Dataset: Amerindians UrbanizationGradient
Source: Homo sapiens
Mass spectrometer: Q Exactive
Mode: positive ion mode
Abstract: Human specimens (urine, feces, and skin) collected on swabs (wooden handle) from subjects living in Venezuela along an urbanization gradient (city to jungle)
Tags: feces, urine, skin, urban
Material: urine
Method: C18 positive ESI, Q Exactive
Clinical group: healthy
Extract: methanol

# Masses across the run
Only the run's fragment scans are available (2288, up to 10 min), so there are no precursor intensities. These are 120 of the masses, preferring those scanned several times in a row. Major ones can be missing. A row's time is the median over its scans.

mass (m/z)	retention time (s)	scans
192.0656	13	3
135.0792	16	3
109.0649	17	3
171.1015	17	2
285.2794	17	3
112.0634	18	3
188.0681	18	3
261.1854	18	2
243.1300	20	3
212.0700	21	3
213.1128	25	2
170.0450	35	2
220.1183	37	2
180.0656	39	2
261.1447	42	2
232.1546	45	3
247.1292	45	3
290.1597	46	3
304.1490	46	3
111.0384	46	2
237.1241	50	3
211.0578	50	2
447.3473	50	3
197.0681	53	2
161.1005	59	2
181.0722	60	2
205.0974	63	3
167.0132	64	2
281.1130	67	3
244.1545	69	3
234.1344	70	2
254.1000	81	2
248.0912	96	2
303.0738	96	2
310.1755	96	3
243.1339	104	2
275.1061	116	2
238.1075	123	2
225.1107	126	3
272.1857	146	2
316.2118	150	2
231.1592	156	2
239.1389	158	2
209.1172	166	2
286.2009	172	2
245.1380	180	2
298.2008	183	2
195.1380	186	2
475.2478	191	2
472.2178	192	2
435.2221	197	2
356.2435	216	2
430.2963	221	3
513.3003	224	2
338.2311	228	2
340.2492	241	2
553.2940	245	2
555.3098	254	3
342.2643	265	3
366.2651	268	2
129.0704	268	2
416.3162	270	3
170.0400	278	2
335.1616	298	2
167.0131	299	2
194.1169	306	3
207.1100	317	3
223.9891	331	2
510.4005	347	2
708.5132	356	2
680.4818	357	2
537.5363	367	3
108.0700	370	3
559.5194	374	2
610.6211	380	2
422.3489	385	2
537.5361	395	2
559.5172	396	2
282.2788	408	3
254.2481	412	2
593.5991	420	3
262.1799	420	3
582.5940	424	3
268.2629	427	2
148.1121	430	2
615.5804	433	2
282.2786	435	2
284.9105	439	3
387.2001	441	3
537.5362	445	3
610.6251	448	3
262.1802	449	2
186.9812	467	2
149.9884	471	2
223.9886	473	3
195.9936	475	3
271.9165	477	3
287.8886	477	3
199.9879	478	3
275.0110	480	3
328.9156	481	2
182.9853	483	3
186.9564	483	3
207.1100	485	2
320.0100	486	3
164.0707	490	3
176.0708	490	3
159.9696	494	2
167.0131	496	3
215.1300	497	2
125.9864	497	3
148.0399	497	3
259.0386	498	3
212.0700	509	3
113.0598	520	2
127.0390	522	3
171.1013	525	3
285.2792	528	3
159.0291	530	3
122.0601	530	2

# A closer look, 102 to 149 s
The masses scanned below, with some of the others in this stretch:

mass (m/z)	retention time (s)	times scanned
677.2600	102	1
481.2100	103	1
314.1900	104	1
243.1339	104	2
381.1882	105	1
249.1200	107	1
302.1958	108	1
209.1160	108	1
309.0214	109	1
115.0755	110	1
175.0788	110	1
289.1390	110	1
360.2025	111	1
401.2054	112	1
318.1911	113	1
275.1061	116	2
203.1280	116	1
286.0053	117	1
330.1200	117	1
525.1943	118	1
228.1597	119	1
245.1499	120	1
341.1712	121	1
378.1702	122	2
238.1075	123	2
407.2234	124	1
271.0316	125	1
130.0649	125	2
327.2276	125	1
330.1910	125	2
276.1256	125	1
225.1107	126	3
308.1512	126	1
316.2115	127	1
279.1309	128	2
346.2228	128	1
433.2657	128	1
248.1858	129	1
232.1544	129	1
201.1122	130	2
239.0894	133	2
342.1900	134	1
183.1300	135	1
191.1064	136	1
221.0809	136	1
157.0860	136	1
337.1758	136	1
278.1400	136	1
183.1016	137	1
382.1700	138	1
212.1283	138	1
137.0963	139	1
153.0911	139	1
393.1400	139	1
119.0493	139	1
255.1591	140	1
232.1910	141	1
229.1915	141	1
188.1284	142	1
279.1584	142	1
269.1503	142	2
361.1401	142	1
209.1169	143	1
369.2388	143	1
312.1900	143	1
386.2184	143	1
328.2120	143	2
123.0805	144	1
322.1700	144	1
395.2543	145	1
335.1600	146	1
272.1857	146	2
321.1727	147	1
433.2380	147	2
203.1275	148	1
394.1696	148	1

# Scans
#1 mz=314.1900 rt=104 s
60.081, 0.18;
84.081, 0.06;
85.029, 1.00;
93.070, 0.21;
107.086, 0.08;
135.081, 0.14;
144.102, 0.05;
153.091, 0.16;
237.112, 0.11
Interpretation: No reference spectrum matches. Formula candidates: C15H28N3O2S+ 0.31. By mass alone: 107.086 C8H11+, 93.070 C7H9+, 85.029 C4H5O2+, 84.081 C5H10N+, 60.081 C3H10N+. Possible markers: 85.029 (the acylcarnitine marker).

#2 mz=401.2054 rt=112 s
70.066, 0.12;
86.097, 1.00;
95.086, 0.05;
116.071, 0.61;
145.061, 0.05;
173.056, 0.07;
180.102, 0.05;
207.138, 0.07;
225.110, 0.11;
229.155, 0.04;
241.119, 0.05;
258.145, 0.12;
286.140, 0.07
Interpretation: Likely formula C17H28N4O7 ([M+H]+, ion C17H29N4O7+). Confidence 0.98.
Fragment ions:
  286.140 = C12H20N3O5+
  258.145 = C11H20N3O4+
  241.119 = C11H17N2O4+
  229.155 = C11H21N2O3+
  225.110 = C10H15N3O3+•
  207.138 = C13H19O2+
  180.102 = C10H14NO2+
  173.056 = C6H9N2O4+
  145.061 = C5H9N2O3+
  116.071 = C5H10NO2+
  95.086 = C7H11+
  86.097 = C5H12N+
  70.066 = C4H8N+

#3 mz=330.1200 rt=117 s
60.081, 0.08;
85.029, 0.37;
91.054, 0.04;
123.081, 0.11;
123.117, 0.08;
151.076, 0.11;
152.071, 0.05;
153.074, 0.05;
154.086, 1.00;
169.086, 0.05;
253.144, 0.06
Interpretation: Likely formula C14H19NO8 ([M+H]+, ion C14H20NO8+). Confidence 0.73.
Fragment ions:
  169.086 = C9H13O3+
  154.086 = C8H12NO2+
  152.071 = C8H10NO2+
  151.076 = C9H11O2+
  123.117 = C9H15+
  123.081 = C8H11O+
  91.054 = C7H7+
  85.029 = C4H5O2+
  60.081 = C3H10N+

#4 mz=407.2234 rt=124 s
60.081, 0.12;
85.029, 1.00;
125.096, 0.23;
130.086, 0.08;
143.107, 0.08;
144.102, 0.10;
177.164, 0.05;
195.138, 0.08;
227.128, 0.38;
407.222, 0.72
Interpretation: Likely formula C18H34N2O6S ([M+H]+, ion C18H35N2O6S+). Confidence 0.91.
Fragment ions:
  407.222 = C18H35N2O6S+ precursor
  227.128 = C12H19O4+
  195.138 = C12H19O2+
  177.164 = C13H21+
  144.102 = C7H14NO2+
  143.107 = C8H15O2+
  130.086 = C6H12NO2+
  125.096 = C8H13O+
  85.029 = C4H5O2+
  60.081 = C3H10N+
Structure candidates for C18H34N2O6S [M+H]+, most likely first:
  CCCCCC(CC(=O)OC(CC(=O)[O-])C[N+](C)(C)C)SCC(N)C(=O)O (in silico) (0.19)
  something else (0.81)

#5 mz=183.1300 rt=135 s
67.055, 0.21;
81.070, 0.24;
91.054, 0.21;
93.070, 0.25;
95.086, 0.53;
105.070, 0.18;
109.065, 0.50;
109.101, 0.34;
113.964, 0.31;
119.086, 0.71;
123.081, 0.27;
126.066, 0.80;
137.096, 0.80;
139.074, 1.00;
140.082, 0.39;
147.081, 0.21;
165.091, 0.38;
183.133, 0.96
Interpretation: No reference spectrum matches. No formula scored well.

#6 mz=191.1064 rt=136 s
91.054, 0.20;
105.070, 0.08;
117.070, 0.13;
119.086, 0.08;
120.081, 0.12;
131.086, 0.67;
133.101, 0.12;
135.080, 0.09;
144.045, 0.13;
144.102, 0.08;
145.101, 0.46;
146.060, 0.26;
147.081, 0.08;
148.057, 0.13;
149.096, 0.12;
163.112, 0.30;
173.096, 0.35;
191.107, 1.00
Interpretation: Precursor ion composition C12H15O2+; no structure assigned.
Fragment ions:
  191.107 = C12H15O2+ precursor
  173.096 = C12H13O+ loss of H2O
  163.112 = C11H15O+ loss of CO
  149.096 = C10H13O+ loss of C2H2O
  147.081 = C10H11O+ loss of C2H4O
  145.101 = C11H13+ loss of CH2O2
  135.080 = C9H11O+ loss of C3H4O
  133.101 = C10H13+ loss of C2H2O2
  131.086 = C10H11+ loss of C2H4O2
  119.086 = C9H11+ loss of C3H4O2
  117.070 = C9H9+ loss of C3H6O2
  105.070 = C8H9+ loss of C4H6O2
  91.054 = C7H7+

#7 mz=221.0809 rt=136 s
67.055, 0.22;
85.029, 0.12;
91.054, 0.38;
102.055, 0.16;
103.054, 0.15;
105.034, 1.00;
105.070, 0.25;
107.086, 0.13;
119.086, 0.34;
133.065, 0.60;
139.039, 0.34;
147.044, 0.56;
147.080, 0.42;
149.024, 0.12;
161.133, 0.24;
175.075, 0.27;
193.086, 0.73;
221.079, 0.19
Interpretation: Composition C12H13O4+; not identified further. Confidence 1.00.
Fragment ions:
  221.079 = C12H13O4+ precursor
  193.086 = C11H13O3+ loss of CO
  175.075 = C11H11O2+ loss of CH2O2
  149.024 = C8H5O3+ loss of C4H8O
  147.080 = C10H11O+ loss of C2H2O3
  147.044 = C9H7O2+ loss of C3H6O2
  139.039 = C7H7O3+ loss of C5H6O
  133.065 = C9H9O+ loss of C3H4O3
  119.086 = C9H11+
  107.086 = C8H11+
  105.070 = C8H9+
  105.034 = C7H5O+
  103.054 = C8H7+
  91.054 = C7H7+
  85.029 = C4H5O2+
  67.055 = C5H7+

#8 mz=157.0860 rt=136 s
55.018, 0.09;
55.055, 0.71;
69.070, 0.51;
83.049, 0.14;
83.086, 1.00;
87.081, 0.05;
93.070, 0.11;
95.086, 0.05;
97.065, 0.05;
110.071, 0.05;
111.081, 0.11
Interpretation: Composition C8H13O3+; not identified further. Confidence 1.00.
Fragment ions:
  111.081 = C7H11O+ loss of CH2O2
  97.065 = C6H9O+ loss of C2H4O2
  95.086 = C7H11+ loss of CH2O3
  93.070 = C7H9+ loss of CH2O2 + H2O
  87.081 = C5H11O+ loss of C3H2O2
  83.086 = C6H11+ loss of C2H2O3
  83.049 = C5H7O+ loss of C3H6O2
  69.070 = C5H9+ loss of C3H4O3
  55.055 = C4H7+
  55.018 = C3H3O+

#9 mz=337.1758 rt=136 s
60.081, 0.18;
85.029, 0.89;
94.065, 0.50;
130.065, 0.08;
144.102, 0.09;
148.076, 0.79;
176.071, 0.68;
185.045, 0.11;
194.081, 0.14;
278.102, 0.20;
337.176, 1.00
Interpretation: Likely formula C17H24N2O5 ([M+H]+, ion C17H25N2O5+). Confidence 0.90.
Fragment ions:
  337.176 = C17H25N2O5+ precursor
  278.102 = C14H16NO5+ loss of C3H9N
  194.081 = C10H12NO3+
  185.045 = C8H9O5+
  176.071 = C10H10NO2+
  148.076 = C9H10NO+
  144.102 = C7H14NO2+
  130.065 = C9H8N+
  94.065 = C6H8N+
  85.029 = C4H5O2+
  60.081 = C3H10N+
Structure candidates for C17H24N2O5 [M+H]+, most likely first:
  C[N+](C)(C)CC(CC(=O)[O-])OC(=O)CCC(=O)Nc1ccccc1 (in silico) (0.22)
  something else (0.78)

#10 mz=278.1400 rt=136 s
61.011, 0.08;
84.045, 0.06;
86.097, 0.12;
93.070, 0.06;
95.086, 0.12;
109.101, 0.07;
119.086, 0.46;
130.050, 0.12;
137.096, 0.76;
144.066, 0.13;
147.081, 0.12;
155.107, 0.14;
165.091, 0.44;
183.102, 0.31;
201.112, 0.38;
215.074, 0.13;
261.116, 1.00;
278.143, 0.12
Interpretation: Likely formula C12H20O4S ([M+NH4]+, ion C12H24NO4S+). Confidence 0.96.
Fragment ions:
  278.143 = C12H24NO4S+ precursor
  261.116 = C12H21O4S+ loss of NH3
  215.074 = C10H15O3S+
  201.112 = C10H17O4+ loss of C2H7NS
  183.102 = C10H15O3+
  165.091 = C10H13O2+
  155.107 = C9H15O2+
  147.081 = C10H11O+
  137.096 = C9H13O+
  119.086 = C9H11+
  109.101 = C8H13+
  95.086 = C7H11+
  93.070 = C7H9+
  61.011 = C2H5S+

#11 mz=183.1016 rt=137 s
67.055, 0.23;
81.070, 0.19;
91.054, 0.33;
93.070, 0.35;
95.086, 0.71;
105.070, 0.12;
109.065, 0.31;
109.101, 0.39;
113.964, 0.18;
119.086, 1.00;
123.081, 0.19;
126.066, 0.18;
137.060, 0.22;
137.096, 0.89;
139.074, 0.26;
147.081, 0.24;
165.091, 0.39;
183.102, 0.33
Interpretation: Composition C10H15O3+; not identified further. Confidence 1.00.
Fragment ions:
  183.102 = C10H15O3+ precursor
  165.091 = C10H13O2+ loss of H2O
  147.081 = C10H11O+ loss of 2 H2O
  137.096 = C9H13O+ loss of CH2O2
  137.060 = C8H9O2+ loss of C2H6O
  123.081 = C8H11O+ loss of C2H4O2
  119.086 = C9H11+ loss of CH2O2 + H2O
  109.101 = C8H13+ loss of C2H2O3
  109.065 = C7H9O+ loss of C3H6O2
  105.070 = C8H9+ loss of C2H6O3
  95.086 = C7H11+ loss of C3H4O3
  93.070 = C7H9+ loss of C3H6O3
  91.054 = C7H7+ loss of C3H8O3
  81.070 = C6H9+
  67.055 = C5H7+

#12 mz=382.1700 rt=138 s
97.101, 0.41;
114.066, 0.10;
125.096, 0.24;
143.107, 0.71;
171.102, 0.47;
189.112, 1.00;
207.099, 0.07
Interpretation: Likely formula C15H24O10 ([M+NH4]+, ion C15H28NO10+). Confidence 0.97.
Fragment ions:
  189.112 = C9H17O4+
  171.102 = C9H15O3+
  143.107 = C8H15O2+
  125.096 = C8H13O+
  97.101 = C7H13+

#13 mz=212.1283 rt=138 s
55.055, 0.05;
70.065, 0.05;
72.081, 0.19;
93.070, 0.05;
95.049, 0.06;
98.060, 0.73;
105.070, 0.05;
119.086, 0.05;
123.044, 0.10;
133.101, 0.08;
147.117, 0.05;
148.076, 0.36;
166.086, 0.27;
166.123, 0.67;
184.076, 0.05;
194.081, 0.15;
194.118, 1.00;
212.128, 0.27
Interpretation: Likely formula C11H17NO3 ([M+H]+, ion C11H18NO3+). Confidence 0.94.
Fragment ions:
  212.128 = C11H18NO3+ precursor
  194.118 = C11H16NO2+ loss of H2O
  166.123 = C10H16NO+ loss of CH2O2
  166.086 = C9H12NO2+ loss of C2H6O
  148.076 = C9H10NO+
  133.101 = C10H13+ loss of CH5NO3
  123.044 = C7H7O2+ loss of C4H11NO
  119.086 = C9H11+ loss of C2H7NO3
  105.070 = C8H9+
  98.060 = C5H8NO+
  95.049 = C6H7O+
  93.070 = C7H9+
  72.081 = C4H10N+
  70.065 = C4H8N+
  55.055 = C4H7+

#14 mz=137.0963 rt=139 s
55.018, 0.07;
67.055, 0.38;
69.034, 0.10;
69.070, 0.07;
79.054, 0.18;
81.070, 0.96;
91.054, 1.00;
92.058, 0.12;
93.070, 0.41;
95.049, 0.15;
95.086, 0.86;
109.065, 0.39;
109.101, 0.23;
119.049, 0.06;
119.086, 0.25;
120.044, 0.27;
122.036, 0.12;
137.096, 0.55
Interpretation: Composition C9H13O+; not identified further. Confidence 1.00.
Fragment ions:
  137.096 = C9H13O+ precursor
  119.086 = C9H11+ loss of H2O
  109.101 = C8H13+ loss of CO
  109.065 = C7H9O+ loss of C2H4
  95.086 = C7H11+ loss of C2H2O
  95.049 = C6H7O+ loss of C3H6
  93.070 = C7H9+ loss of C2H4O
  91.054 = C7H7+ loss of C2H6O
  81.070 = C6H9+ loss of C3H4O
  79.054 = C6H7+ loss of C3H6O
  69.070 = C5H9+ loss of C4H4O
  69.034 = C4H5O+ loss of C5H8
  67.055 = C5H7+ loss of C4H6O
  55.018 = C3H3O+ loss of C6H10

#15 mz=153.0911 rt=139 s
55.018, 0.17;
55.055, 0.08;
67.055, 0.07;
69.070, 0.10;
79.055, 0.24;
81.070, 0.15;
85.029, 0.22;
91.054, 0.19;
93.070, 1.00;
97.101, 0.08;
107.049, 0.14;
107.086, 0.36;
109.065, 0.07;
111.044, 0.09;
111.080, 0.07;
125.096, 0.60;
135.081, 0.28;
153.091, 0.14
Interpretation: Composition C9H13O2+; not identified further. Confidence 1.00.
Fragment ions:
  153.091 = C9H13O2+ precursor
  135.081 = C9H11O+ loss of H2O
  125.096 = C8H13O+ loss of CO
  111.080 = C7H11O+ loss of C2H2O
  111.044 = C6H7O2+ loss of C3H6
  109.065 = C7H9O+ loss of C2H4O
  107.086 = C8H11+ loss of CH2O2
  107.049 = C7H7O+ loss of C2H6O
  97.101 = C7H13+ loss of C2O2
  93.070 = C7H9+ loss of C2H4O2
  91.054 = C7H7+ loss of C2H6O2
  85.029 = C4H5O2+ loss of C5H8
  81.070 = C6H9+ loss of C3H4O2
  79.055 = C6H7+ loss of C3H6O2
  69.070 = C5H9+ loss of C4H4O2
  67.055 = C5H7+ loss of C4H6O2
  55.055 = C4H7+ loss of C5H6O2
  55.018 = C3H3O+ loss of C6H10O

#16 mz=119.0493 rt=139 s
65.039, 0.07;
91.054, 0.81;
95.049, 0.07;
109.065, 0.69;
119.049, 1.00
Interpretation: Composition C8H7O+; not identified further. Confidence 1.00.
Fragment ions:
  119.049 = C8H7O+ precursor
  91.054 = C7H7+ loss of CO
  65.039 = C5H5+ loss of C3H2O

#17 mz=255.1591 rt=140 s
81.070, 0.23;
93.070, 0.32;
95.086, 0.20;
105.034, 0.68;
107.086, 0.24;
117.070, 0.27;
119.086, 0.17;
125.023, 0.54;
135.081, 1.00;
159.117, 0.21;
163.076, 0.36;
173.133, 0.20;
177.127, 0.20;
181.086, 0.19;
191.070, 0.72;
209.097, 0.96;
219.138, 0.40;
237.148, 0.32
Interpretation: Composition C14H23O4+; not identified further. Confidence 0.99.
Fragment ions:
  237.148 = C14H21O3+ loss of H2O
  219.138 = C14H19O2+ loss of 2 H2O
  181.086 = C10H13O3+ loss of C4H10O
  177.127 = C12H17O+ loss of C2H6O3
  173.133 = C13H17+
  159.117 = C12H15+
  135.081 = C9H11O+
  125.023 = C6H5O3+
  119.086 = C9H11+
  117.070 = C9H9+
  107.086 = C8H11+
  105.034 = C7H5O+
  95.086 = C7H11+
  93.070 = C7H9+
  81.070 = C6H9+

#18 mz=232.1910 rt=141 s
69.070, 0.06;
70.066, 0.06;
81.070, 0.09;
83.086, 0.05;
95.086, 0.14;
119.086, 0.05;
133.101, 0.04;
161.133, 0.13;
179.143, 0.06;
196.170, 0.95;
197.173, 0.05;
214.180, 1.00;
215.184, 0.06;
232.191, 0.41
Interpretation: Likely formula C12H25NO3 ([M+H]+, ion C12H26NO3+). Confidence 0.82.
Fragment ions:
  232.191 = C12H26NO3+ precursor
  214.180 = C12H24NO2+ loss of H2O
  196.170 = C12H22NO+ loss of 2 H2O
  179.143 = C12H19O+ loss of 2 H2O + NH3
  161.133 = C12H17+
  133.101 = C10H13+
  119.086 = C9H11+
  95.086 = C7H11+
  83.086 = C6H11+
  81.070 = C6H9+
  70.066 = C4H8N+
  69.070 = C5H9+

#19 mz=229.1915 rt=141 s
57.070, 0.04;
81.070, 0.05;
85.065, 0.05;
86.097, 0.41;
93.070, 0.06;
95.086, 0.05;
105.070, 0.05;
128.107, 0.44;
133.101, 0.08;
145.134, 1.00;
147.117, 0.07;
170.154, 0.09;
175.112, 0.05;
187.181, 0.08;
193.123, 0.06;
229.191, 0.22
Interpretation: Likely formula C12H24N2O2 ([M+H]+, ion C12H25N2O2+). Confidence 0.95. Likely class: Carboximidic acids and derivatives.
Fragment ions:
  229.191 = C12H25N2O2+ precursor
  187.181 = C10H23N2O+ loss of C2H2O
  170.154 = C10H20NO+ loss of C2H5NO
  147.117 = C11H15+
  145.134 = C7H17N2O+ loss of C5H8O
  133.101 = C10H13+
  128.107 = C7H14NO+
  105.070 = C8H9+
  95.086 = C7H11+
  93.070 = C7H9+
  86.097 = C5H12N+
  85.065 = C5H9O+
  81.070 = C6H9+
  57.070 = C4H9+
Structure candidates for C12H24N2O2 [M+H]+, most likely first:
  CCCCC(=O)NCCCCCNC(C)=O (in silico) (0.16)
  CC(=O)NCCCCCNC(=O)CC(C)C (in silico) (0.07)
  something else (0.77)

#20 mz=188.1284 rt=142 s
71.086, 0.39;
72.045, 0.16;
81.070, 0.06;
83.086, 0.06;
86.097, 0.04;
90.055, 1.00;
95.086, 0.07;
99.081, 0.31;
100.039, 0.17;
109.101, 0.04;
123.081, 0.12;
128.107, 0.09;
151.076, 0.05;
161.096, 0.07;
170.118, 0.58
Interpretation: Likely formula C9H17NO3 ([M+H]+, ion C9H18NO3+). Confidence 0.98. Likely class: Carboxylic acids and derivatives.
Fragment ions:
  170.118 = C9H16NO2+ loss of H2O
  128.107 = C7H14NO+ loss of C2H4O2
  123.081 = C8H11O+
  109.101 = C8H13+ loss of CH5NO3
  100.039 = C4H6NO2+ loss of C5H12O
  99.081 = C6H11O+ loss of C3H7NO2
  95.086 = C7H11+ loss of C2H7NO3
  90.055 = C3H8NO2+ loss of C6H10O
  86.097 = C5H12N+
  83.086 = C6H11+
  81.070 = C6H9+
  72.045 = C3H6NO+
  71.086 = C5H11+
Structure candidates for C9H17NO3 [M+H]+, most likely first:
  2-(hexanoylamino)propanoic acid, CCCCCC(=O)NC(C)C(=O)O (0.07)
  3-(hexanoylamino)propanoic acid, CCCCCC(=O)NCCC(=O)O (in silico) (0.05)
  something else (0.88)

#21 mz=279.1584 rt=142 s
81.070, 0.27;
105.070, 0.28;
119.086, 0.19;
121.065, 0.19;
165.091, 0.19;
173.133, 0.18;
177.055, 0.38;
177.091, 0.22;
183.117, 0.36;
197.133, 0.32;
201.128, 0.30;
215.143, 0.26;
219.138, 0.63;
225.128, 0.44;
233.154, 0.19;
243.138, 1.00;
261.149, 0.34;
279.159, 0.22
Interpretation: Level 4: C16H23O4+.
Fragment ions:
  279.159 = C16H23O4+ precursor
  261.149 = C16H21O3+ loss of H2O
  243.138 = C16H19O2+ loss of 2 H2O
  233.154 = C15H21O2+ loss of CH2O2
  225.128 = C16H17O+ loss of 3 H2O
  219.138 = C14H19O2+ loss of C2H4O2
  215.143 = C15H19O+ loss of CH2O2 + H2O
  201.128 = C14H17O+ loss of C2H6O3
  197.133 = C15H17+
  183.117 = C14H15+
  177.091 = C11H13O2+
  177.055 = C10H9O3+
  173.133 = C13H17+
  165.091 = C10H13O2+
  121.065 = C8H9O+
  119.086 = C9H11+
  105.070 = C8H9+
  81.070 = C6H9+

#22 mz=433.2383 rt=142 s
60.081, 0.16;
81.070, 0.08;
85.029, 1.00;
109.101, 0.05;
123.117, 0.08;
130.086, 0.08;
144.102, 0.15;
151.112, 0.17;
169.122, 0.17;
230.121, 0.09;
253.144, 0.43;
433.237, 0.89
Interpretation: Likely formula C20H36N2O6S ([M+H]+, ion C20H37N2O6S+). Confidence 0.92.
Fragment ions:
  433.237 = C20H37N2O6S+ precursor
  253.144 = C14H21O4+
  230.121 = C11H20NO2S+
  169.122 = C10H17O2+
  151.112 = C10H15O+
  144.102 = C7H14NO2+
  130.086 = C6H12NO2+
  123.117 = C9H15+
  109.101 = C8H13+
  85.029 = C4H5O2+
  81.070 = C6H9+
  60.081 = C3H10N+
Structure candidates for C20H36N2O6S [M+H]+, most likely first:
  CCCCCC=CC(CC(=O)OC(CC(=O)[O-])C[N+](C)(C)C)SCC(N)C(=O)O (in silico) (0.14)
  CCCCCC=CC(CC(=O)OC(CCC(=O)[O-])[N+](C)(C)C)SCC(N)C(=O)O (in silico) (0.03)
  something else (0.83)

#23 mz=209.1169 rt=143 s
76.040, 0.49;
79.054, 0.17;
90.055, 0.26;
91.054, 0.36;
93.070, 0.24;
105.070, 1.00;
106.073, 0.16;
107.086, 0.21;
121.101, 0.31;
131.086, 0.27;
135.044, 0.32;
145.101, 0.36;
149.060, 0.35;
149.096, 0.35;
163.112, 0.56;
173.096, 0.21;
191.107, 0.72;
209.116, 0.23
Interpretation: Composition C12H17O3+; not identified further. May be an in-source fragment. Confidence 1.00.
Fragment ions:
  209.116 = C12H17O3+ precursor
  191.107 = C12H15O2+ loss of H2O
  173.096 = C12H13O+ loss of 2 H2O
  163.112 = C11H15O+ loss of CH2O2
  149.096 = C10H13O+ loss of C2H4O2
  149.060 = C9H9O2+ loss of C3H8O
  145.101 = C11H13+ loss of CH2O2 + H2O
  135.044 = C8H7O2+ loss of C4H10O
  131.086 = C10H11+ loss of C2H6O3
  121.101 = C9H13+ loss of C3H4O3
  107.086 = C8H11+
  105.070 = C8H9+
  93.070 = C7H9+
  91.054 = C7H7+
  79.054 = C6H7+

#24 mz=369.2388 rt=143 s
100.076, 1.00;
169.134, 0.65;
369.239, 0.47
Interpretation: Tentative composition C19H33N2O5+. Confidence 0.90.
Fragment ions:
  369.239 = C19H33N2O5+ precursor
  169.134 = C9H17N2O+
  100.076 = C5H10NO+

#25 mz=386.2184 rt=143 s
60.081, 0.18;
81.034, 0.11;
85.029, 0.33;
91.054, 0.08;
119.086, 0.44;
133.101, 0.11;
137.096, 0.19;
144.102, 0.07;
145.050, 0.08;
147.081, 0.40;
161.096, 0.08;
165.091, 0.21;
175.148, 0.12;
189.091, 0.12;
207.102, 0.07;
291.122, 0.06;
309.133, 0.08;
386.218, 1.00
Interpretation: Likely formula C19H31NO7 ([M+H]+, ion C19H32NO7+). Confidence 0.91. Likely class: Fatty Acyls.
Fragment ions:
  386.218 = C19H32NO7+ precursor
  309.133 = C16H21O6+
  291.122 = C16H19O5+
  207.102 = C12H15O3+
  189.091 = C12H13O2+
  175.148 = C13H19+
  165.091 = C10H13O2+
  161.096 = C11H13O+
  147.081 = C10H11O+
  145.050 = C6H9O4+
  144.102 = C7H14NO2+
  137.096 = C9H13O+
  133.101 = C10H13+
  119.086 = C9H11+
  91.054 = C7H7+
  85.029 = C4H5O2+
  81.034 = C5H5O+
  60.081 = C3H10N+

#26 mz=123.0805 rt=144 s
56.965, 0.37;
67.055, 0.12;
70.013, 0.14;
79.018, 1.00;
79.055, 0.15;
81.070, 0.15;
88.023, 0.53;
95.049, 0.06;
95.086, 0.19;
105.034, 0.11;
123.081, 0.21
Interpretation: Likely formula C8H10O ([M+H]+, ion C8H11O+). Confidence 0.97.
Fragment ions:
  123.081 = C8H11O+ precursor
  95.086 = C7H11+ loss of CO
  95.049 = C6H7O+ loss of C2H4
  81.070 = C6H9+ loss of C2H2O
  79.055 = C6H7+ loss of C2H4O
  79.018 = C5H3O+ loss of C3H8
  67.055 = C5H7+ loss of C3H4O

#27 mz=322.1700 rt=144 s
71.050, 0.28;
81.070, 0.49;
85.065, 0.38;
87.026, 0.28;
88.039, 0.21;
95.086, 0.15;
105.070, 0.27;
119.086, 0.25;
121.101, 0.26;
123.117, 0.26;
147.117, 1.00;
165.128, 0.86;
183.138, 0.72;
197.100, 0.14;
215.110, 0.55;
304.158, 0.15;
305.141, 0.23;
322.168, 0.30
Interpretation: Likely formula C14H27NO5S ([M+H]+, ion C14H28NO5S+). Confidence 0.99.
Fragment ions:
  322.168 = C14H28NO5S+ precursor
  305.141 = C14H25O5S+ loss of NH3
  304.158 = C14H26NO4S+ loss of H2O
  215.110 = C11H19O2S+
  197.100 = C11H17OS+
  183.138 = C11H19O2+
  165.128 = C11H17O+
  147.117 = C11H15+
  123.117 = C9H15+
  121.101 = C9H13+
  119.086 = C9H11+
  105.070 = C8H9+
  95.086 = C7H11+
  88.039 = C3H6NO2+
  87.026 = C4H7S+
  85.065 = C5H9O+
  81.070 = C6H9+
  71.050 = C4H7O+

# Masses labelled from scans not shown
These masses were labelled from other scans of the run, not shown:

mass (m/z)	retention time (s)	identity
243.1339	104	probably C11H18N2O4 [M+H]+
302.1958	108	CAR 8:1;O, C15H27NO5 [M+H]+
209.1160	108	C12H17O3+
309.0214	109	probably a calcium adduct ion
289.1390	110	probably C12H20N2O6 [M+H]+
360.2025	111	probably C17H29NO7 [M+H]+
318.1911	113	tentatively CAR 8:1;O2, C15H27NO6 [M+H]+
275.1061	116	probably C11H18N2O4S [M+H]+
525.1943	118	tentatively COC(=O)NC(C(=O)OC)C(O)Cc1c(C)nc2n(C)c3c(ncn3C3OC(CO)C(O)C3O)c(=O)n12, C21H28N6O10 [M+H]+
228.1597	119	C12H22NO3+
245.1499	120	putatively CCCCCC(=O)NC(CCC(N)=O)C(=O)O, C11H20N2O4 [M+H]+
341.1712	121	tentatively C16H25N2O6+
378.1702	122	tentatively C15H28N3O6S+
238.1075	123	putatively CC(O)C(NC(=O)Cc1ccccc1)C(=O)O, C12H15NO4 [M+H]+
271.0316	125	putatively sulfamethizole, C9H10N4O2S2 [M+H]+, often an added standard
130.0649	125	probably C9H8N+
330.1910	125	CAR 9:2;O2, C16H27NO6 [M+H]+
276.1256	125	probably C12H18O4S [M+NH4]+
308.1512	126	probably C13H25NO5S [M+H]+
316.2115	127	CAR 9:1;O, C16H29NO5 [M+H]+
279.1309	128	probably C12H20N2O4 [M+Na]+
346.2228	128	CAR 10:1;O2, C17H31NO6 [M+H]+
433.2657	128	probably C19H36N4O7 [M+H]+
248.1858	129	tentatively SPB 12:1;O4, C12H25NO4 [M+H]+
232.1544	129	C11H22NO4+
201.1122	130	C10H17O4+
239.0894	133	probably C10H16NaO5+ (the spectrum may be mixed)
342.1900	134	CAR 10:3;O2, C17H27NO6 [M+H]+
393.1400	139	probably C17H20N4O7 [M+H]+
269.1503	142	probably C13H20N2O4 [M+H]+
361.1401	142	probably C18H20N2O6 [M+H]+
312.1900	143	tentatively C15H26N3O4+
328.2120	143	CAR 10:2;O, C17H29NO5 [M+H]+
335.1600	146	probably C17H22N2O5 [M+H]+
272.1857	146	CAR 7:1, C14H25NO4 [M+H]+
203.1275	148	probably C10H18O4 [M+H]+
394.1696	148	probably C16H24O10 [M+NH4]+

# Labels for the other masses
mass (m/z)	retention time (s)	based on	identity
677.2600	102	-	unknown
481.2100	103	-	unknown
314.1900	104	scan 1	unknown
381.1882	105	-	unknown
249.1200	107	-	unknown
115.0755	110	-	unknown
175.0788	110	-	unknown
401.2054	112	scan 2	probably C17H28N4O7 [M+H]+
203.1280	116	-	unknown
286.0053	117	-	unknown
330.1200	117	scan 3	probably C14H19NO8 [M+H]+
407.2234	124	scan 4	probably C18H34N2O6S [M+H]+
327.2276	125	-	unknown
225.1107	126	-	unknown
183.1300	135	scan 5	unknown
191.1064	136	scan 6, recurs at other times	C12H15O2+ (perhaps background, or a peak's tail)
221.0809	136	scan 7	C12H13O4+
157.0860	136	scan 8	C8H13O3+
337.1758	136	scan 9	probably C17H24N2O5 [M+H]+
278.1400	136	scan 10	probably C12H20O4S [M+NH4]+
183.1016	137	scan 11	C10H15O3+
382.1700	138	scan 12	probably C15H24O10 [M+NH4]+
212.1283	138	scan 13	probably C11H17NO3 [M+H]+
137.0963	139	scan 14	C9H13O+
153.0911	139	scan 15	C9H13O2+
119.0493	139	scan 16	C8H7O+
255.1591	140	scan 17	C14H23O4+
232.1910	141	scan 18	probably C12H25NO3 [M+H]+
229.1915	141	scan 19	probably C12H24N2O2 [M+H]+
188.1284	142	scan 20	probably C9H17NO3 [M+H]+
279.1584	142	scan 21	C16H23O4+
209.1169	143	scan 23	C12H17O3+
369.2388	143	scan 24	tentatively C19H33N2O5+
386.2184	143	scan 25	probably C19H31NO7 [M+H]+
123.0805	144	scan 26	probably C8H10O [M+H]+
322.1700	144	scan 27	probably C14H27NO5S [M+H]+
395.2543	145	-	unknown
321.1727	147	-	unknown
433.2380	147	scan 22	probably C20H36N2O6S [M+H]+